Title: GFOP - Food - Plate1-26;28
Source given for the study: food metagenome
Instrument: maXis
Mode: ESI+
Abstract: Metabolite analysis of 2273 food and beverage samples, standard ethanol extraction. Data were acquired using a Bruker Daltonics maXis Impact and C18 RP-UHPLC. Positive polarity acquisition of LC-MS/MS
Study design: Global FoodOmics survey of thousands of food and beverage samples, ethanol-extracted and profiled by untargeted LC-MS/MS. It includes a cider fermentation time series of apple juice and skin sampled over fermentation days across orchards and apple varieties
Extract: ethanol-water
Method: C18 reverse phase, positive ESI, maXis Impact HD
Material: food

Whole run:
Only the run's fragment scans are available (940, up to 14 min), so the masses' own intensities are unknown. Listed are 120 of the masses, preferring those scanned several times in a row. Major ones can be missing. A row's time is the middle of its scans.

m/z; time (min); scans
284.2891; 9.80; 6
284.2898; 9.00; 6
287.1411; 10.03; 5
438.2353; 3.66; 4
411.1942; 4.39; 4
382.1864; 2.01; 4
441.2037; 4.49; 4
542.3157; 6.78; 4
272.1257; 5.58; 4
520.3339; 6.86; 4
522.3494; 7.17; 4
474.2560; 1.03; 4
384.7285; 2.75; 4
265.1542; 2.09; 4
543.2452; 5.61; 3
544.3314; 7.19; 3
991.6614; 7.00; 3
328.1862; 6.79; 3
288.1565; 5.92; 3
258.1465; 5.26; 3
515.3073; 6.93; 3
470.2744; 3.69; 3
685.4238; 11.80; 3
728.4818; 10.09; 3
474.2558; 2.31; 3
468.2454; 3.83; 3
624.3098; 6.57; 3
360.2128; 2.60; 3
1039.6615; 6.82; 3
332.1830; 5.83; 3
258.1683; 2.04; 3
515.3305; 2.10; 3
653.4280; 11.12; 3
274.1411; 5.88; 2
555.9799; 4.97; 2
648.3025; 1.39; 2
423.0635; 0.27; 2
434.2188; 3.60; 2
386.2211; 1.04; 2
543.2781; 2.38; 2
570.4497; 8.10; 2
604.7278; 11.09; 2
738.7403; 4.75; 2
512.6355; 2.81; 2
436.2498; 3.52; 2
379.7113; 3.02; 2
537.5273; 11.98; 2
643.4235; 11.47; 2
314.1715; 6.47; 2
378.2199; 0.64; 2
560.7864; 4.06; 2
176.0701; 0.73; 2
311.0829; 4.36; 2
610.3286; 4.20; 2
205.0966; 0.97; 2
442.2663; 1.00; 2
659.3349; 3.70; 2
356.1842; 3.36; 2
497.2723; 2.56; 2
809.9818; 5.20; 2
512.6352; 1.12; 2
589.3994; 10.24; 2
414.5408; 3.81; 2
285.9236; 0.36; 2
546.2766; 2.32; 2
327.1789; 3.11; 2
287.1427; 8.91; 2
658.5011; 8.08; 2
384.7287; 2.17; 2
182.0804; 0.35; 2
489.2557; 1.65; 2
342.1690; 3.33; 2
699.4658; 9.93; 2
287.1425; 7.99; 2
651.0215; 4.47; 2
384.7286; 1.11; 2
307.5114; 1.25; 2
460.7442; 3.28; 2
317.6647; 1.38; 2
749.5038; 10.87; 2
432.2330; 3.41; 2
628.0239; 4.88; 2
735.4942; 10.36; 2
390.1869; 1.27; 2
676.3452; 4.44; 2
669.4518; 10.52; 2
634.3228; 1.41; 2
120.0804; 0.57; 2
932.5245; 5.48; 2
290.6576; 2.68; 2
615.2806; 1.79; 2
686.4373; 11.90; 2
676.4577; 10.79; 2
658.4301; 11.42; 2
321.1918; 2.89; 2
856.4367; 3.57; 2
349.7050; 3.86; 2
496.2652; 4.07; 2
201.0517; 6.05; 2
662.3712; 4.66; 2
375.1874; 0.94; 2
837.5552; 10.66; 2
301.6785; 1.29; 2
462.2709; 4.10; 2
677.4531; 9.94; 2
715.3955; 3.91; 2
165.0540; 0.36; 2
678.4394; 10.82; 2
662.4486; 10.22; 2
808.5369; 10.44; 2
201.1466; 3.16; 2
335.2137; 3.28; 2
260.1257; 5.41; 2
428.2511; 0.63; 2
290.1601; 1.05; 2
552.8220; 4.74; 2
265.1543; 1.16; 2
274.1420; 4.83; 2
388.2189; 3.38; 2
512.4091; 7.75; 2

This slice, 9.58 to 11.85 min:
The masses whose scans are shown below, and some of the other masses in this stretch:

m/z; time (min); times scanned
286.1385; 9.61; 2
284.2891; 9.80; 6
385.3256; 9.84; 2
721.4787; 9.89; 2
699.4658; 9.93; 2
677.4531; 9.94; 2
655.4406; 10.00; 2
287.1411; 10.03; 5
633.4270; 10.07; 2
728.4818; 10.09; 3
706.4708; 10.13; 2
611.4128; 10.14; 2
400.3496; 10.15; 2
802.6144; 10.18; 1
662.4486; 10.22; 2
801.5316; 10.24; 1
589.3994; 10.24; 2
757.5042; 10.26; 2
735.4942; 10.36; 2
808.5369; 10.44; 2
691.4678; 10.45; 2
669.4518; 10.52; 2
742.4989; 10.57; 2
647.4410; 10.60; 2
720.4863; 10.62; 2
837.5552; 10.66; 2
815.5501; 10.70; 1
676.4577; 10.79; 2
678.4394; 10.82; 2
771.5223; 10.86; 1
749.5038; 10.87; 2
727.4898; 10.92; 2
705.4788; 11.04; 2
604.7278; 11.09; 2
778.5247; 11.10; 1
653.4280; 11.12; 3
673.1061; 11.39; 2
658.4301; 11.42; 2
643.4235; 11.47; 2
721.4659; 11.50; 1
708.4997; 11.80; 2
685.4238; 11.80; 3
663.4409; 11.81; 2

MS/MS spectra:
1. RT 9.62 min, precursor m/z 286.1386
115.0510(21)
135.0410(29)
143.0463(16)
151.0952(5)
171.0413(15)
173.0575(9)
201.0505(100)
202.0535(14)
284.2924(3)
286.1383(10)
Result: Ranked ion formulas (unconfirmed): C12H20N3O5+ 0.34.

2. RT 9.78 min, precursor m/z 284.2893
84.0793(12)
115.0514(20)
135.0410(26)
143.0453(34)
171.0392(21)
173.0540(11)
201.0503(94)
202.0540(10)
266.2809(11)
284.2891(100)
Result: Small ions: 84.0793 C5H10N+.

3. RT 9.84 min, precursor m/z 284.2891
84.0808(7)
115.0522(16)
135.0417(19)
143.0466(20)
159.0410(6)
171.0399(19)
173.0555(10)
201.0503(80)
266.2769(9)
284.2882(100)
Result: Losses from the precursor: H2O to 266.2769. Small ions: 84.0808 C5H10N+.

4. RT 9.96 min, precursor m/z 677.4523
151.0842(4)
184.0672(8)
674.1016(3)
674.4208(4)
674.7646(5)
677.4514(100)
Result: Best ion formula, uncertain: C39H66O7P+. This ion alone may not settle the call.

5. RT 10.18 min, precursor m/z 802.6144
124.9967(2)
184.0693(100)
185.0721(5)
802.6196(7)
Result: Best ion formula, uncertain: C45H87NO8P+. The selected precursor is its M+2 isotope peak.

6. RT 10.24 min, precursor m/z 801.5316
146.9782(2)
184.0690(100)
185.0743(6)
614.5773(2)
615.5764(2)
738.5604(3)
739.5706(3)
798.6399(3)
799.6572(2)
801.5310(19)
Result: Best ion formula, uncertain: C45H79NaO8P+. This ion alone may not settle the call.

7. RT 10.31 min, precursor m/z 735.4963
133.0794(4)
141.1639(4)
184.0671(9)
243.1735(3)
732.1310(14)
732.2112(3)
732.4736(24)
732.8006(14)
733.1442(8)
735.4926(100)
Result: Best ion formula, uncertain: C40H73NaO8P+. This scan alone may not settle the call.

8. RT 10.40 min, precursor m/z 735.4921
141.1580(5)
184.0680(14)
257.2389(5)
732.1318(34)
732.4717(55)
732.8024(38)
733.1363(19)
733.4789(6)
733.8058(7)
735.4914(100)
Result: The ion is C40H73NaO8P+. This scan alone may not settle the call.

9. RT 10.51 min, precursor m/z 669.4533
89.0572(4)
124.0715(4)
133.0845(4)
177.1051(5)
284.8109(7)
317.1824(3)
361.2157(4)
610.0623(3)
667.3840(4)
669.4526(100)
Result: Best ion formula, uncertain: C39H66KO6+. This ion alone may not settle the call.

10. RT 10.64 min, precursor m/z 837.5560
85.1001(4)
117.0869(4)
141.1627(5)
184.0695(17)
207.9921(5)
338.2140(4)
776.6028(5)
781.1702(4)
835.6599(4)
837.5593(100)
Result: Small ions: 141.1627 C10H21+, 85.1001 C6H13+.

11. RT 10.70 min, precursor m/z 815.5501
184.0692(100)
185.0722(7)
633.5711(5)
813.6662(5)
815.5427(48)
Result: Best ion formula, uncertain: C46H81NaO8P+. This ion alone may not settle the call.

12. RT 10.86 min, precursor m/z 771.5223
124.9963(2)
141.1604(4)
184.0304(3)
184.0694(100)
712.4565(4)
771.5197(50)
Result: Ion C41H76N2O9P+, likely [M+H]+ of C41H75N2O9P; structure open.
Ranked candidates for C41H75N2O9P [M+H]+: SM(d18:2(4E,14Z)/5-iso PGF2VI), CCCC=CCCCCCCCCC=CC(O)C(COP(=O)([O-])OCC[N+](C)(C)C)NC(=O)CC=CCC1C(O)CC(O)C1C=CC(O)CCCCC (0.22) | other (0.78)
Assigned peaks: m/z 712.4565 C38H67NO9P+ | m/z 771.5197 C41H76N2O9P+ precursor

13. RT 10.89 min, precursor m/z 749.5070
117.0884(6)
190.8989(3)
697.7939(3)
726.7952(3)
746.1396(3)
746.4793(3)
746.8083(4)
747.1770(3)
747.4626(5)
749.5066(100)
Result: The ion is C41H75NaO8P+. This scan alone may not settle the call.

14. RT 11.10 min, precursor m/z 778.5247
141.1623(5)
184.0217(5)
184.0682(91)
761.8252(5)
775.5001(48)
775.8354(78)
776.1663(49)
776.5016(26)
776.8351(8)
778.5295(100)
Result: Best ion formula, uncertain: C44H75NO8P+. The selected precursor is its M+2 isotope peak.

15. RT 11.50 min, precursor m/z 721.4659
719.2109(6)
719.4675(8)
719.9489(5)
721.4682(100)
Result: Best ion formula, uncertain: C39H69NaO8P+. The selected precursor is its M+2 isotope peak.

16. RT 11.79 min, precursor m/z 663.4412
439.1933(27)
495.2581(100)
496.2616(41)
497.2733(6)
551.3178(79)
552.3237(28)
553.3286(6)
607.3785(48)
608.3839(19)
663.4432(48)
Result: Losses from the precursor: C4H8 to 607.3785. Ranked ion formulas (unconfirmed): C36H64NaO9+ 0.15.

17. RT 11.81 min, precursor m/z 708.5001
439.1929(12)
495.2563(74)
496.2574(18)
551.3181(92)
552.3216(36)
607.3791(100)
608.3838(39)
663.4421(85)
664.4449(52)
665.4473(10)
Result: Losses from the precursor: C2H7N to 663.4421. Ranked ion formulas (unconfirmed): C38H71NNaO9+ 0.11.

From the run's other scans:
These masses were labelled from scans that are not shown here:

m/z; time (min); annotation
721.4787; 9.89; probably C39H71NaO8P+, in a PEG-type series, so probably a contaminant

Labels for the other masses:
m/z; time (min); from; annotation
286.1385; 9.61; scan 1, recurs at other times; no label (perhaps background, or a peak's tail)
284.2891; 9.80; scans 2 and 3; no label
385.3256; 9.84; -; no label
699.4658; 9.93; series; probably a PEG-type polymer or detergent, one of a series with steps of C2H4O
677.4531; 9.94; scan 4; tentatively C39H66O7P+, in a PEG-type series, so probably a contaminant
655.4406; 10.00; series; probably a PEG-type polymer or detergent, one of a series with steps of C2H4O
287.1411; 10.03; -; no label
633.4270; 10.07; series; probably a PEG-type polymer or detergent, one of a series with steps of C2H4O
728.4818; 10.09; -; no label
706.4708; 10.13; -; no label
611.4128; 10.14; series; probably a PEG-type polymer or detergent, one of a series with steps of C2H4O
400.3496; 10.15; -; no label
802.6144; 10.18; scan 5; perhaps an isotope peak of C45H87NO8P+
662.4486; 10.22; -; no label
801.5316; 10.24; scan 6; tentatively C45H79NaO8P+
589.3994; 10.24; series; probably a PEG-type polymer or detergent, one of a series with steps of C2H4O
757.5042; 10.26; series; probably a PEG-type polymer or detergent, one of a series with steps of C2H4O
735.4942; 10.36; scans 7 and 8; tentatively C40H73NaO8P+, in a PEG-type series, so probably a contaminant
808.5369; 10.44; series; probably a PEG-type polymer or detergent, one of a series with steps of C2H4O
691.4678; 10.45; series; probably a PEG-type polymer or detergent, one of a series with steps of C2H4O
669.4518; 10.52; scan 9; tentatively C39H66KO6+, in a PEG-type series, so probably a contaminant
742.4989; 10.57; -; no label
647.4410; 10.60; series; probably a PEG-type polymer or detergent, one of a series with steps of C2H4O
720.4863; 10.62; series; probably a PEG-type polymer or detergent, one of a series with steps of C2H4O
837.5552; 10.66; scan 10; no label
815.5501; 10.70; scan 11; tentatively C46H81NaO8P+
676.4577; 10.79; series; probably a PEG-type polymer or detergent, one of a series with steps of C2H4O
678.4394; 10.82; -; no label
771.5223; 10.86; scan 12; probably C41H75N2O9P [M+H]+
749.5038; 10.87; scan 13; probably C41H75NaO8P+
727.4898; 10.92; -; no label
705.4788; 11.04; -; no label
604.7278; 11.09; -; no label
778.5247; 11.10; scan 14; perhaps an isotope peak of C44H75NO8P+
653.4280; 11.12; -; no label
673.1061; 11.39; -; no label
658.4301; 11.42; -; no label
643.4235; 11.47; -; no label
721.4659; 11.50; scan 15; perhaps an isotope peak of C39H69NaO8P+
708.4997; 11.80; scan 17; no label
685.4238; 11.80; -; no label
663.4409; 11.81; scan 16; no label